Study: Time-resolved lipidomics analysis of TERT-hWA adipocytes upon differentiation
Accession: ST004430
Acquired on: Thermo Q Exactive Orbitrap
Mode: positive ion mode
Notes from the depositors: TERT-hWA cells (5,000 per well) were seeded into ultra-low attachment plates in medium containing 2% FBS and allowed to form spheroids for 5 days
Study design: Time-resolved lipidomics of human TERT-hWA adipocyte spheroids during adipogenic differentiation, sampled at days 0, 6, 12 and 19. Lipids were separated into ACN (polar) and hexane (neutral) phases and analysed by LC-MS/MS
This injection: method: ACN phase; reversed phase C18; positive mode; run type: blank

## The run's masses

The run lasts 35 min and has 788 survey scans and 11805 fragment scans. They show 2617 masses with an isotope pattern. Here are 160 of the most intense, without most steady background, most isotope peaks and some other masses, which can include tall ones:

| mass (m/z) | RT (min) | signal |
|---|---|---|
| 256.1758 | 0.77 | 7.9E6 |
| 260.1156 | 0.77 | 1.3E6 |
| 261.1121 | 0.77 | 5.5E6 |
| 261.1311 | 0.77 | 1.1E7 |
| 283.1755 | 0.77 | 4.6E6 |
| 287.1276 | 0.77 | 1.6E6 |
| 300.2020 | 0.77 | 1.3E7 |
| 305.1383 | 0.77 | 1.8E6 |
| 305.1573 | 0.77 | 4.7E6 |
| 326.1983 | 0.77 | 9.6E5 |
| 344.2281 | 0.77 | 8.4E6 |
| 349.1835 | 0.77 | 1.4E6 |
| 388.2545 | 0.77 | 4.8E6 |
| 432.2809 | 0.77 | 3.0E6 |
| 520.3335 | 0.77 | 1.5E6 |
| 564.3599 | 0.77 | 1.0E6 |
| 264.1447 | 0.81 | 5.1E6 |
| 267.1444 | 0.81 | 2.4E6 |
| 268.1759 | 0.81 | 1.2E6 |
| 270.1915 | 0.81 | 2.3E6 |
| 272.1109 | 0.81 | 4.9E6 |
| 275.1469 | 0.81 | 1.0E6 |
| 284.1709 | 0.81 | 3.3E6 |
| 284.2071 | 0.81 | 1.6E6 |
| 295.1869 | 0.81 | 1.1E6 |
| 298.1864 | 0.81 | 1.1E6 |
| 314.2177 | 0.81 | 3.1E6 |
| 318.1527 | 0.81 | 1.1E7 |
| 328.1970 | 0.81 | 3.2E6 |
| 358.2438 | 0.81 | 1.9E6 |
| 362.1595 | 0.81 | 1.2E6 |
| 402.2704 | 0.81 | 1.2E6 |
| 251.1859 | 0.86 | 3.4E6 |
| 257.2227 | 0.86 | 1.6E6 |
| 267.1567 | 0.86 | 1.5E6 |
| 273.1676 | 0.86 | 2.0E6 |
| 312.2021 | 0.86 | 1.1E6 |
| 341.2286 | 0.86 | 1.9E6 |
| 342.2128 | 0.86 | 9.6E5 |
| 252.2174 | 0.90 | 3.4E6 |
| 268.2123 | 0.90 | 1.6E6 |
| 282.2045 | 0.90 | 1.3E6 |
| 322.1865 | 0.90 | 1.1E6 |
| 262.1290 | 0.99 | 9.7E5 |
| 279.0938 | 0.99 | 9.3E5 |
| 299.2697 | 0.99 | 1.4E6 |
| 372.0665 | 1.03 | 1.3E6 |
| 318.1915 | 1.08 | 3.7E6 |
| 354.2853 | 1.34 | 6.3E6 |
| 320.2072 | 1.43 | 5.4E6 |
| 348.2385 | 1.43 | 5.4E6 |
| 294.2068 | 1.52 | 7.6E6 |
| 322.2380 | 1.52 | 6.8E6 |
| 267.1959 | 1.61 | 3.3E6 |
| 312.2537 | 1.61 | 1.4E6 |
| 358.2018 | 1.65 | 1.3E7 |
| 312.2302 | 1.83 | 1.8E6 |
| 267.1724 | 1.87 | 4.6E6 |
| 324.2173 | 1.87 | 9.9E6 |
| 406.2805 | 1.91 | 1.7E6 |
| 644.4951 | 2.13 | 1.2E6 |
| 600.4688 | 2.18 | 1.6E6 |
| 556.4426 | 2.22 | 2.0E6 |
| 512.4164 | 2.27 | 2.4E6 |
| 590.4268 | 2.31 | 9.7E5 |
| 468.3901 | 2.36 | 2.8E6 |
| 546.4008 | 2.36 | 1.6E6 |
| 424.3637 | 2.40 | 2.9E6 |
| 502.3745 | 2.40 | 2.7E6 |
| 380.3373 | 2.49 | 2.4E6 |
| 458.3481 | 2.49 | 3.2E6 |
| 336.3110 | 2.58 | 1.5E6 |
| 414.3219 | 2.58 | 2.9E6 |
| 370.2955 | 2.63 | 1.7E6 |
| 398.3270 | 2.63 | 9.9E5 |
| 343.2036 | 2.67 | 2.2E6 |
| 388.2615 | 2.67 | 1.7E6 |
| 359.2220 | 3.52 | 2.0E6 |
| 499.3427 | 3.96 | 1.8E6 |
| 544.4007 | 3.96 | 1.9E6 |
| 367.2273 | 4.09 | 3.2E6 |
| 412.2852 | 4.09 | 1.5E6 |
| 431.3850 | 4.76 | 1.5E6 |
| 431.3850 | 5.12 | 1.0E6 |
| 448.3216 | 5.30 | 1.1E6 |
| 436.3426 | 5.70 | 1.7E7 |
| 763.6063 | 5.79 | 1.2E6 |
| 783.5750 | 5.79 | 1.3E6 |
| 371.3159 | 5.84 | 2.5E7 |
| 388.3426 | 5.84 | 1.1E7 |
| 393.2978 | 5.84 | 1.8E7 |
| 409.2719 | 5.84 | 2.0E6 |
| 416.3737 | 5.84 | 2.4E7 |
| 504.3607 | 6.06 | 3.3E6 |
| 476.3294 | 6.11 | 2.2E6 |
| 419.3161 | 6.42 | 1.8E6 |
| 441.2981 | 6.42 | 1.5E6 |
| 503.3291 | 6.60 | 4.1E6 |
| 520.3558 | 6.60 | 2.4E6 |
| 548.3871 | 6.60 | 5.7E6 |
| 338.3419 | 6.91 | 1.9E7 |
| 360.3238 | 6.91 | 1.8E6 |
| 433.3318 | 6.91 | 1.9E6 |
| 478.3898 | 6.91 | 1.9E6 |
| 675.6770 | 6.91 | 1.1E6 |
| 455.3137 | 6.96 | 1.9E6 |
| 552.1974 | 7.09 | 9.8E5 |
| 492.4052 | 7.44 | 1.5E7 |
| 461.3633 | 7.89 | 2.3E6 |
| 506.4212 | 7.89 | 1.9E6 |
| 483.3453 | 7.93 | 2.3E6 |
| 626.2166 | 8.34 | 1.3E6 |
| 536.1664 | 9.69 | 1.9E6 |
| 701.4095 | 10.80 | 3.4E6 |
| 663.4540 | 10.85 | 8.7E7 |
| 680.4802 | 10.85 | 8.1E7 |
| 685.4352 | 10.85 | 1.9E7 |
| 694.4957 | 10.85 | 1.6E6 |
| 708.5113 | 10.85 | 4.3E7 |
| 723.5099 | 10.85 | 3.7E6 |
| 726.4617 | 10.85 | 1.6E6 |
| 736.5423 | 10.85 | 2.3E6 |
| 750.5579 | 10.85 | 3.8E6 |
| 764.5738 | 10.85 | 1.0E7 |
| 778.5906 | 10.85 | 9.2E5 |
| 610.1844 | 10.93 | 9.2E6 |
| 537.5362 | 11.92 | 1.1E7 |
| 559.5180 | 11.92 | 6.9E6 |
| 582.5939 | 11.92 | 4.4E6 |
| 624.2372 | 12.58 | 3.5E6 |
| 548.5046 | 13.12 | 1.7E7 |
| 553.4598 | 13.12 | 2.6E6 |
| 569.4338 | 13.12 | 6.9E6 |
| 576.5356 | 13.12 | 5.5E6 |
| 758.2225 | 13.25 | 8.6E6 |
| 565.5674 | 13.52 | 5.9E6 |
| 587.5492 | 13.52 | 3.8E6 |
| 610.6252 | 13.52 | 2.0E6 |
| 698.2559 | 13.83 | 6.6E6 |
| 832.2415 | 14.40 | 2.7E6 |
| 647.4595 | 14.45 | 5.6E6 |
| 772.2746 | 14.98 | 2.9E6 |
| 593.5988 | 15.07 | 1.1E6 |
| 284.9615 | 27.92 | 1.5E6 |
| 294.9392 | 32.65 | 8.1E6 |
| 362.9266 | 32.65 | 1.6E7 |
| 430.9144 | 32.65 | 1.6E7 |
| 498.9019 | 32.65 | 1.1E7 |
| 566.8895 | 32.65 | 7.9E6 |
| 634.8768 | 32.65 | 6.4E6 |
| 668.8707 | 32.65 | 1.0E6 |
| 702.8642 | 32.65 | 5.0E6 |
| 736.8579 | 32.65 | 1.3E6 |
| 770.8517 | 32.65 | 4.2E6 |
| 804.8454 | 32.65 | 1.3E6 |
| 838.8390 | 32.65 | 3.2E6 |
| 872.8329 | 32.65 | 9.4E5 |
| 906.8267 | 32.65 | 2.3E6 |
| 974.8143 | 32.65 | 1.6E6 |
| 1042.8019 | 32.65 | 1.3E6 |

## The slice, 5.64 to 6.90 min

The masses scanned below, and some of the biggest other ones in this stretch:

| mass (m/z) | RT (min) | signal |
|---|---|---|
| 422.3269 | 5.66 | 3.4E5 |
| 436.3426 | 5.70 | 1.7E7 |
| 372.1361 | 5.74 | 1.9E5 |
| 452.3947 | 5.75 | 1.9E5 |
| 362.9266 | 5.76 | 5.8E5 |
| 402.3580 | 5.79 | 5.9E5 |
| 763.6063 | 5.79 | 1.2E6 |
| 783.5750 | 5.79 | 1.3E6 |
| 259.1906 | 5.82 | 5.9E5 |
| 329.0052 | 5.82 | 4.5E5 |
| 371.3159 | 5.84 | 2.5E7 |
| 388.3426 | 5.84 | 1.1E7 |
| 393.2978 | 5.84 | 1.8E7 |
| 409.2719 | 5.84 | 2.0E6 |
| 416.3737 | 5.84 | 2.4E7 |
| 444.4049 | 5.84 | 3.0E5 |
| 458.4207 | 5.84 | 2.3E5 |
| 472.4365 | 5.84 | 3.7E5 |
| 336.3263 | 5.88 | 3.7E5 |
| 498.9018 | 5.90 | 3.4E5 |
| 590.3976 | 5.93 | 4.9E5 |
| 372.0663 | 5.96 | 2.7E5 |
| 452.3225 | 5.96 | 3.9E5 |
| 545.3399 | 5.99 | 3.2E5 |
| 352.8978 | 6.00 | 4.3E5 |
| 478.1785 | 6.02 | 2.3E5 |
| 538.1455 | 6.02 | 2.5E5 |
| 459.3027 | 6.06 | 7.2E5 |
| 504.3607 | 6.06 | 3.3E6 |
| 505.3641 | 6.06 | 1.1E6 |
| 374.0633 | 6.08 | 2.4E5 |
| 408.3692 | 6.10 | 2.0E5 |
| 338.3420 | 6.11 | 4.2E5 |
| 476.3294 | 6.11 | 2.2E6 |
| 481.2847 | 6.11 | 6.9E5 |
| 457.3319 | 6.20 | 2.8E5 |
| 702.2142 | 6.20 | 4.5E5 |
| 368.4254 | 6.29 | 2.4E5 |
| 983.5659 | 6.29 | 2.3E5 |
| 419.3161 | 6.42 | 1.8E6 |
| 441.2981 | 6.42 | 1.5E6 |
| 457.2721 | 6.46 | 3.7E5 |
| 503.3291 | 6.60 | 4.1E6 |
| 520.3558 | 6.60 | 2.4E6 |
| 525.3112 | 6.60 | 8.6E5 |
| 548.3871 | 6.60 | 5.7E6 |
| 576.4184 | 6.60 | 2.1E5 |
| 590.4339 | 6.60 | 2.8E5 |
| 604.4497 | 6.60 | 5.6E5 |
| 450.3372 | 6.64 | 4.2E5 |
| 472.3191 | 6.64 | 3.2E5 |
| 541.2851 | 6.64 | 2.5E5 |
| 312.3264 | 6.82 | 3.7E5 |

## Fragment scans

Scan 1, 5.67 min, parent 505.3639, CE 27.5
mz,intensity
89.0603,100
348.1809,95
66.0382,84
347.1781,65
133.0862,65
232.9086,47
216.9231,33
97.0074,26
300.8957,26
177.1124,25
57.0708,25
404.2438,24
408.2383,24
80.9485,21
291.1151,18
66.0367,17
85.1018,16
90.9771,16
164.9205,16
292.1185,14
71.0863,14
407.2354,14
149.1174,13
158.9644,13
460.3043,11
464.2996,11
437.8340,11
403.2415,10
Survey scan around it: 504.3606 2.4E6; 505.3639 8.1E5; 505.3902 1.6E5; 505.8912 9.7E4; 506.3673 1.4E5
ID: Low-mass fragments fit 149.1174 C7H17O3+, 133.0862 C6H13O3+, 89.0603 C4H9O2+, 85.1018 C6H13+.

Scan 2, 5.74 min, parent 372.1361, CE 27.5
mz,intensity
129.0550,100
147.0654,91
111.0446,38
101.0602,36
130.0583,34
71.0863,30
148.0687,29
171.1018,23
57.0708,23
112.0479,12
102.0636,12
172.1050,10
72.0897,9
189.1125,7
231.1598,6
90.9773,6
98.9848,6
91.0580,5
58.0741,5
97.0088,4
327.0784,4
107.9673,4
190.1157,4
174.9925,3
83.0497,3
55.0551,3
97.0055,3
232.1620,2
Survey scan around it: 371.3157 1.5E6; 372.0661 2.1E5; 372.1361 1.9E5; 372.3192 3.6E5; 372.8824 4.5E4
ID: Low-mass fragments fit 171.1018 C9H15O3+, 147.0654 C6H11O4+, 129.0550 C6H9O3+, 111.0446 C6H7O2+, 101.0602 C5H9O2+. Ranked ion formulas (unconfirmed): C19H19FN3O4+ 0.39. The spectrum may be mixed.

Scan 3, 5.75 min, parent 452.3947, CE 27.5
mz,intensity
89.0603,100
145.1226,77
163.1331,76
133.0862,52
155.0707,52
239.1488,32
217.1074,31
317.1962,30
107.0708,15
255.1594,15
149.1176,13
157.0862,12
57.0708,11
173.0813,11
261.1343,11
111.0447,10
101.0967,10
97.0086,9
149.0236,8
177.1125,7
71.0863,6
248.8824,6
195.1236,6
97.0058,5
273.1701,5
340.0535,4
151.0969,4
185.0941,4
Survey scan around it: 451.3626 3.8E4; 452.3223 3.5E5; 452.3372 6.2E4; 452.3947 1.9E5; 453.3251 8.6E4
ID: Fragments: 239.1488 C10H23O6+, 163.1331 C8H19O3+, 155.0707 C8H11O3+, 145.1226 C8H17O2+. C24H54NO6+; most likely C24H50O6 as [M+NH4]+. No structure assigned. Confidence 0.79. The spectrum may be mixed.
Possible structures for C24H50O6 [M+NH4]+ (probability):
- CCCCCCCCCCCCCCOCCOCCOCCOCCOCCO, p=0.19
- CCCCCCCCCCOCCOCCOCCOCCOCCOCCCC, p=0.09
- none of these, p=0.72

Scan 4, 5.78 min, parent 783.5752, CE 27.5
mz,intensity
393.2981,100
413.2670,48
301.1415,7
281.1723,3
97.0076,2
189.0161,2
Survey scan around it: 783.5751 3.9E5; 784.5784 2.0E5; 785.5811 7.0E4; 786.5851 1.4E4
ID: C46H80NaO8+; most likely C46H80O8 as [M+Na]+. No structure assigned. A better scan would help confirm this. Confidence 0.78.

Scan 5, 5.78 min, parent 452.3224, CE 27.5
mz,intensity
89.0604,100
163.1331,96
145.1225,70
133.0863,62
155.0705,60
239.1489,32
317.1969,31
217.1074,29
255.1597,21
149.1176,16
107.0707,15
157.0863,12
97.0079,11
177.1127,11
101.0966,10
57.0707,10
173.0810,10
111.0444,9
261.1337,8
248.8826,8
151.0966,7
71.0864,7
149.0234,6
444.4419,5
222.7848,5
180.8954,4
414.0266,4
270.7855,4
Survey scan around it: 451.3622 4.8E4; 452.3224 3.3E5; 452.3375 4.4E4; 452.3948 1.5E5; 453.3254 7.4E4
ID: Fragments: 163.1331 C8H19O3+, 145.1225 C8H17O2+, 133.0863 C6H13O3+, 89.0604 C4H9O2+. Likely Bis[2-(2-butoxyethoxy)ethyl] hexandioate, CCCCOCCOCCOC(=O)CCCCC(=O)OCCOCCOCCCC (C22H42O8, [M+NH4]+). Confidence 0.71.
Possible structures for C22H42O8 [M+NH4]+ (probability):
- Bis[2-(2-butoxyethoxy)ethyl] hexandioate, CCCCOCCOCCOC(=O)CCCCC(=O)OCCOCCOCCCC, p=0.71
- none of these, p=0.29

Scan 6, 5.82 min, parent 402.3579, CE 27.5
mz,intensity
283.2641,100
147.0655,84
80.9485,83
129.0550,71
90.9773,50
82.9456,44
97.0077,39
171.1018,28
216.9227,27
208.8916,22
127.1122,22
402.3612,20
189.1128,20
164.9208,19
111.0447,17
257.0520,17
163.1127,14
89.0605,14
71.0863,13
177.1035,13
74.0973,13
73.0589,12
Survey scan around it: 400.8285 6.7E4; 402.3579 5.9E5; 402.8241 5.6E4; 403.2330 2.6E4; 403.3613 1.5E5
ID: Best ion formula, uncertain: C23H48NO4+. Confidence 0.68.
Possible structures for C23H44O4 [M+NH4]+ (probability):
- 6-O-propan-2-yl 1-O-tetradecyl hexanedioate, CCCCCCCCCCCCCCOC(=O)CCCCC(=O)OC(C)C, p=0.24
- 6-heptadecan-9-yloxy-6-oxohexanoic acid, CCCCCCCCC(CCCCCCCC)OC(=O)CCCCC(=O)O, p=0.11
- none of these, p=0.65

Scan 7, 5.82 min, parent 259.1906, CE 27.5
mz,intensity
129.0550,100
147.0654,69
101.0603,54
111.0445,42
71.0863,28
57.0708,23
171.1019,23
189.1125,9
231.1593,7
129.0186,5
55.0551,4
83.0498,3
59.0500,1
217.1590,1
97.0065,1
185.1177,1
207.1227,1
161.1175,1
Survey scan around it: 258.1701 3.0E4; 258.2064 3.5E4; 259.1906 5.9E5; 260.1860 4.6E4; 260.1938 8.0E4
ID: Fragments: 147.0654 C6H11O4+, 129.0550 C6H9O3+, 111.0445 C6H7O2+, 101.0603 C5H9O2+. Likely Mono(2-ethylhexyl) adipate, CCCCC(CC)COC(=O)CCCCC(=O)O or a close isomer (C14H26O4, [M+H]+). Confidence 0.82. Class: Fatty Acyls.
Possible structures for C14H26O4 [M+H]+ (probability):
- Mono(2-ethylhexyl) adipate, CCCCC(CC)COC(=O)CCCCC(=O)O, p=0.40
- Diisobutyl adipate, CC(C)COC(=O)CCCCC(=O)OCC(C)C, p=0.04
- none of these, p=0.56

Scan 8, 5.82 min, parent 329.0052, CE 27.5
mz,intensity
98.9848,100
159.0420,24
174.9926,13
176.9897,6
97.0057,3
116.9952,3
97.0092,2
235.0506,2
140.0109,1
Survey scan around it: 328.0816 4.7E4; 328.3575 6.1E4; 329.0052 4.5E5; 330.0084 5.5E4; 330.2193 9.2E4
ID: Best ion formula, uncertain: C9H19Cl3O4P+. What was isolated is the M+2 isotope of that ion.

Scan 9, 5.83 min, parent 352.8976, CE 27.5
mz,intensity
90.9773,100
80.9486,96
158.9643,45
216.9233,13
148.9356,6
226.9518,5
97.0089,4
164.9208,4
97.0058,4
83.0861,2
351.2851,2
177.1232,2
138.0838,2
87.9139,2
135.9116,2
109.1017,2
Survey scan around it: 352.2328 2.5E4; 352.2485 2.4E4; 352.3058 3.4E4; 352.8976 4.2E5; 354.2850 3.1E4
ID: Likely inorganic or metal-containing ion. Confidence 0.80.

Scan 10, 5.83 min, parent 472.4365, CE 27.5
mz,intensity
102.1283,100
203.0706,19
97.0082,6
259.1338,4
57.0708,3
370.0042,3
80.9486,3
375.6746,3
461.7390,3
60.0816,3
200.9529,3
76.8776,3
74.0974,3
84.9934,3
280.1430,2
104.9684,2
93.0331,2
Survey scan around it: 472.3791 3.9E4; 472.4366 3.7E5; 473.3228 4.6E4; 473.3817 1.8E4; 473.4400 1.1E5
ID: Low-mass fragments fit 102.1283 C6H16N+. Ranked ion formulas (unconfirmed): C28H58NO4+ 0.90.

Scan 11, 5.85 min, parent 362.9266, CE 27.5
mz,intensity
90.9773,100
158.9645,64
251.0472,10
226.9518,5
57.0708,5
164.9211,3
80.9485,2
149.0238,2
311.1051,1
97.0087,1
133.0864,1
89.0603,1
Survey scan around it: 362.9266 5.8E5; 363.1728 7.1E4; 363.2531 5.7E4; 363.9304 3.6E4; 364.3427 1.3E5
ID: Likely salt cluster ion. Confidence 0.94.

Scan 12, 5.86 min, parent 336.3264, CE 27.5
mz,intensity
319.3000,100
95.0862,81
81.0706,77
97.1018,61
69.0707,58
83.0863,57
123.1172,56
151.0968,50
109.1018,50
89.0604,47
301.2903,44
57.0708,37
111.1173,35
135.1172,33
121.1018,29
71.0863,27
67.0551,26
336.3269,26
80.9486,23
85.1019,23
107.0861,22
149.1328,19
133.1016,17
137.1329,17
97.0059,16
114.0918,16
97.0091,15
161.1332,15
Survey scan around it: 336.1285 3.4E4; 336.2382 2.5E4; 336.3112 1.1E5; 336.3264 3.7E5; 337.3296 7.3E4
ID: Neutral losses: NH3 to 319.3000, H2O + NH3 to 301.2903. Assigned ions: 319.3000 C22H39O+, 97.1018 C7H13+, 95.0862 C7H11+, 83.0863 C6H11+, 81.0706 C6H9+, 69.0707 C5H9+. C22H42NO+; most likely C22H41NO as [M+H]+. No structure assigned. Confidence 0.90.

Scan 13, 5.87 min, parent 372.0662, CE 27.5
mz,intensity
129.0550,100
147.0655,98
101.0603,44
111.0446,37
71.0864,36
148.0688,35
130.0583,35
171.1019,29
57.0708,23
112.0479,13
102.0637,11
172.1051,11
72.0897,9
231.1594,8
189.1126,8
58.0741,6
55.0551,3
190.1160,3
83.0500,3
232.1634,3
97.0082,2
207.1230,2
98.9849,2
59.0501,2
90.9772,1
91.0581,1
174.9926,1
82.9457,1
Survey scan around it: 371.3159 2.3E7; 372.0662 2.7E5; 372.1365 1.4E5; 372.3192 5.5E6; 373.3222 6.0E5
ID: Low-mass fragments fit 171.1019 C9H15O3+, 147.0655 C6H11O4+, 129.0550 C6H9O3+, 111.0446 C6H7O2+, 101.0603 C5H9O2+. The spectrum may be mixed.

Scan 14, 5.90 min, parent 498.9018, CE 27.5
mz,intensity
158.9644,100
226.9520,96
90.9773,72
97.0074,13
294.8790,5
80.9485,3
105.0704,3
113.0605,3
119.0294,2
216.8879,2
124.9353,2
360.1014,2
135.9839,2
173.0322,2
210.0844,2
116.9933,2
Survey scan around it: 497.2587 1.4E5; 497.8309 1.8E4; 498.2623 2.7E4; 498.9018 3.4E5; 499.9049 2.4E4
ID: Likely salt cluster ion. Confidence 0.96.

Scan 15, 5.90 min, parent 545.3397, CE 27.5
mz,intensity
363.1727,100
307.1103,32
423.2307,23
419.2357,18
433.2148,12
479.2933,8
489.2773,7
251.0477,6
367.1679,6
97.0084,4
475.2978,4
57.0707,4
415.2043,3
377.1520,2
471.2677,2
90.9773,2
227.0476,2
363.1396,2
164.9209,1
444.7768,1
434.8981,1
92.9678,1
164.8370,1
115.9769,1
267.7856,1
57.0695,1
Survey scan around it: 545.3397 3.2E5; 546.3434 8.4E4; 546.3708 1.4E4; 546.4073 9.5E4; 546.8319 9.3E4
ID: Ranked ion formulas (unconfirmed): C32H50O5P+ 0.30.

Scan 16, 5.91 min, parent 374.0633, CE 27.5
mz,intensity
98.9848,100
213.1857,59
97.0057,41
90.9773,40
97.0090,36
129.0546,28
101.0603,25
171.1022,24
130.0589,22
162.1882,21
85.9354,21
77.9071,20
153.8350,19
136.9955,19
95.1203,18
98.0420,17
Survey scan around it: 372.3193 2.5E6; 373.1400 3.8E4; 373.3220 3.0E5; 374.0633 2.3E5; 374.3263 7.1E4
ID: Likely inorganic or metal-containing ion. A better scan would help confirm this. Confidence 0.78.

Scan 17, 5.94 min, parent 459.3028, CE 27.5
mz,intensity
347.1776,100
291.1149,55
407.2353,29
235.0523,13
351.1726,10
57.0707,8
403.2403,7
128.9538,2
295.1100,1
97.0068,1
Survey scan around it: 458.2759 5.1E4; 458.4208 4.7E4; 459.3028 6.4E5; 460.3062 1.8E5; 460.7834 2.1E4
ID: Tentatively bis(2,4-ditert-butylphenyl) hydrogen phosphite, CC(C)(C)c1ccc(OP(O)Oc2ccc(C(C)(C)C)cc2C(C)(C)C)c(C(C)(C)C)c1 (C28H43O3P, [M+H]+). Confidence 0.60. Class: Benzene and substituted derivatives.
Possible structures for C28H43O3P [M+H]+ (probability):
- bis(2,4-ditert-butylphenyl) hydrogen phosphite, CC(C)(C)c1ccc(OP(O)Oc2ccc(C(C)(C)C)cc2C(C)(C)C)c(C(C)(C)C)c1, p=0.60
- none of these, p=0.40

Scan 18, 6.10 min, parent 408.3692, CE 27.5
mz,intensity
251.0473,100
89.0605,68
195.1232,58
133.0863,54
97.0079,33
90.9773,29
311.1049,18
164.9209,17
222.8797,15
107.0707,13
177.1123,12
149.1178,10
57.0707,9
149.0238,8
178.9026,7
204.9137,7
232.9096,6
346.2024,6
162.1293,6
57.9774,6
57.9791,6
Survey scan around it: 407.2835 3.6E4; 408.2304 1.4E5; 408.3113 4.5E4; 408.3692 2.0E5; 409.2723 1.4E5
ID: Peaks explained: 195.1232 C8H19O5+, 149.1178 C7H17O3+, 107.0707 C4H11O3+, 57.0707 C4H9+. Best ion formula, uncertain: C22H50NO5+. Confidence 0.64. The spectrum may be mixed.
Possible structures for C22H46O5 [M+NH4]+ (probability):
- 2-[2-[2-(2-tetradecoxyethoxy)ethoxy]ethoxy]ethanol, CCCCCCCCCCCCCCOCCOCCOCCOCCO, p=0.39
- CCCCCCCCCCCCC(C)OCCOCCOCCOCCO (in silico), p=0.03
- none of these, p=0.58

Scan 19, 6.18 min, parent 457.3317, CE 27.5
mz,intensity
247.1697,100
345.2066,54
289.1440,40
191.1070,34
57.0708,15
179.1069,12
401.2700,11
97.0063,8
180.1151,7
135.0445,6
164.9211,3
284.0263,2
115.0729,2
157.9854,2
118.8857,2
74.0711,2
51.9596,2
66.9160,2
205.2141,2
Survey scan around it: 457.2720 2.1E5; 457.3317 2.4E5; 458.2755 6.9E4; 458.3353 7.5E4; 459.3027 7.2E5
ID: Neutral losses: C4H8 to 401.2700. Best ion formula, uncertain: C29H45O4+. Confidence 0.51.

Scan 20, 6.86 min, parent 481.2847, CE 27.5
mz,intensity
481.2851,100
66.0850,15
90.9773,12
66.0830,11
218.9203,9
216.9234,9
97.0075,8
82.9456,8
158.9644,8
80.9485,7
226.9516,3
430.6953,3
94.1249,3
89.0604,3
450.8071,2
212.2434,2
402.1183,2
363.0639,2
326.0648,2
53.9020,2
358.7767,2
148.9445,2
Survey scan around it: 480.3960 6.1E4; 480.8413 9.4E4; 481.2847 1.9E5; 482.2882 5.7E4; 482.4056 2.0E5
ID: This mass peaks at the same time as that of scan 17, and the two masses fit one molecule, C28H43O3P, as [M+H]+ there and [M+Na]+ here. So this ion is probably C28H43NaO3P+.

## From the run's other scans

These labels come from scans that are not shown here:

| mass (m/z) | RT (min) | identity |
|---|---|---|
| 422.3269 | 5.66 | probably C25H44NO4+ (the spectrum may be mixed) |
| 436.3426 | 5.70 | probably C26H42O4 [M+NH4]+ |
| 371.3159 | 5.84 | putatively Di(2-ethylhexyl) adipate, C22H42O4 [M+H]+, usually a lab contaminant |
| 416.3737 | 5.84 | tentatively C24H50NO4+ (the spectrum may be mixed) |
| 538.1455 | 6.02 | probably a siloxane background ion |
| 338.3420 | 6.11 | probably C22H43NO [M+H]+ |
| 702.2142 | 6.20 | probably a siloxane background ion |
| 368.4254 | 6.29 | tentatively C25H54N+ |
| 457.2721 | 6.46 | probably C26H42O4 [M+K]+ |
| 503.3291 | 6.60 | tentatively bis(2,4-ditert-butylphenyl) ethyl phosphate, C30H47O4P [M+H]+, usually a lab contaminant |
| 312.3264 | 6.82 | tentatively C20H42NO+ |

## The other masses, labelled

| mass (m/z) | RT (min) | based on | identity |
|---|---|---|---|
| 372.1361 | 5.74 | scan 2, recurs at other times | unlabelled (perhaps background, or a peak's tail) |
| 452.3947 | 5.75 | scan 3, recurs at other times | probably C24H50O6 [M+NH4]+ (the spectrum may be mixed) (perhaps background, or a peak's tail) |
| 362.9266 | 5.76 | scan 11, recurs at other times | probably a salt cluster ion (perhaps background, or a peak's tail) |
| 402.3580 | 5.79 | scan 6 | tentatively C23H48NO4+ |
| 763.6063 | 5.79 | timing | probably [2M+Na]+ of the molecule that gives 371.3159 (putatively Di(2-ethylhexyl) adipate), usually a lab contaminant |
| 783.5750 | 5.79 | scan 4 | probably C46H80O8 [M+Na]+ |
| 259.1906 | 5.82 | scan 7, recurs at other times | likely Mono(2-ethylhexyl) adipate or an isomer, C14H26O4 [M+H]+, usually a lab contaminant (perhaps background, or a peak's tail) |
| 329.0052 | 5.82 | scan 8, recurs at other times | perhaps an isotope peak of C9H19Cl3O4P+ (perhaps background, or a peak's tail) |
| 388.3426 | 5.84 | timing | probably [M+NH4]+ of the molecule that gives 371.3159 (putatively Di(2-ethylhexyl) adipate), usually a lab contaminant |
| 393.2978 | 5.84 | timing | probably [M+Na]+ of the molecule that gives 371.3159 (putatively Di(2-ethylhexyl) adipate), usually a lab contaminant |
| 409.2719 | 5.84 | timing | probably [M+K]+ of the molecule that gives 371.3159 (putatively Di(2-ethylhexyl) adipate), usually a lab contaminant |
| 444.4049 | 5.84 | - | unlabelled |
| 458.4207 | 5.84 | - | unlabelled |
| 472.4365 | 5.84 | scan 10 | unlabelled |
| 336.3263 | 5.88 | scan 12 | probably C22H41NO [M+H]+ |
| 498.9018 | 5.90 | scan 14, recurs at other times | probably a salt cluster ion (perhaps background, or a peak's tail) |
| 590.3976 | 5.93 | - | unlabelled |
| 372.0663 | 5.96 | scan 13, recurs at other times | unlabelled (perhaps background, or a peak's tail) |
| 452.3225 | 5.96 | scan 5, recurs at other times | likely Bis[2-(2-butoxyethoxy)ethyl] hexandioate, C22H42O8 [M+NH4]+, usually a lab contaminant (perhaps background, or a peak's tail) |
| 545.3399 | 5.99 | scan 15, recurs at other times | unlabelled (perhaps background, or a peak's tail) |
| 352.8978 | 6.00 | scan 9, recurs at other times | probably an inorganic or metal-containing ion (perhaps background, or a peak's tail) |
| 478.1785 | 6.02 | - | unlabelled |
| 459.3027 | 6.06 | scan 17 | tentatively bis(2,4-ditert-butylphenyl) hydrogen phosphite, C28H43O3P [M+H]+, usually a lab contaminant |
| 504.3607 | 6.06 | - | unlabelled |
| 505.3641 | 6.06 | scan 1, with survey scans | probably an isotope peak of 504.3607 |
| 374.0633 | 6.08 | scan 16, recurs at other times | probably an inorganic or metal-containing ion (perhaps background, or a peak's tail) |
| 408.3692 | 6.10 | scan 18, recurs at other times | tentatively C22H50NO5+ (the spectrum may be mixed) (perhaps background, or a peak's tail) |
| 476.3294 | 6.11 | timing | probably [M+NH4]+ of the molecule that gives 459.3027 (C28H43O3P), usually a lab contaminant |
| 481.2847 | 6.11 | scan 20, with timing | probably [M+Na]+ of the molecule that gives 459.3027 (C28H43O3P), usually a lab contaminant |
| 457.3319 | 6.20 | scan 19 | tentatively C29H45O4+ |
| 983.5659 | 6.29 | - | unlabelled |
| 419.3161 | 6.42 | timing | probably [M+H]+ of the molecule that gives 457.2721 (C26H42O4) |
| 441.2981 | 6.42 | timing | probably [M+Na]+ of the molecule that gives 457.2721 (C26H42O4) |
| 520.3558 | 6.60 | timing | probably [M+NH4]+ of the molecule that gives 503.3291 (tentatively bis(2,4-ditert-butylphenyl) ethyl phosphate), usually a lab contaminant |
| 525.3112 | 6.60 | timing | probably [M+Na]+ of the molecule that gives 503.3291 (tentatively bis(2,4-ditert-butylphenyl) ethyl phosphate), usually a lab contaminant |
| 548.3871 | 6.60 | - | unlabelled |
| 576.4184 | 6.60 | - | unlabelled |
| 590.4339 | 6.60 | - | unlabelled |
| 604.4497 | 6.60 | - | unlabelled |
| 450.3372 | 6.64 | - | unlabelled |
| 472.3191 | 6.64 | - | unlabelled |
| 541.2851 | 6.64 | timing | probably [M+K]+ of the molecule that gives 503.3291 (tentatively bis(2,4-ditert-butylphenyl) ethyl phosphate), usually a lab contaminant |

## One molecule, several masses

- At 5.84 min, 5 masses probably come from one molecule, putatively Di(2-ethylhexyl) adipate (C22H42O4), usually a lab contaminant: 371.3159 [M+H]+, 393.2978 [M+Na]+, 388.3426 [M+NH4]+, 409.2719 [M+K]+ and 763.6063 [2M+Na]+.
- At 6.06 min, 3 masses probably come from one molecule, tentatively bis(2,4-ditert-butylphenyl) hydrogen phosphite (C28H43O3P), usually a lab contaminant: 459.3027 [M+H]+, 481.2847 [M+Na]+ and 476.3294 [M+NH4]+.
- At 6.46 min, 3 masses probably come from one molecule, C26H42O4: 457.2721 [M+K]+, 419.3161 [M+H]+ and 441.2981 [M+Na]+.
- At 6.60 min, 4 masses probably come from one molecule, tentatively bis(2,4-ditert-butylphenyl) ethyl phosphate (C30H47O4P), usually a lab contaminant: 503.3291 [M+H]+, 525.3112 [M+Na]+, 520.3558 [M+NH4]+ and 541.2851 [M+K]+.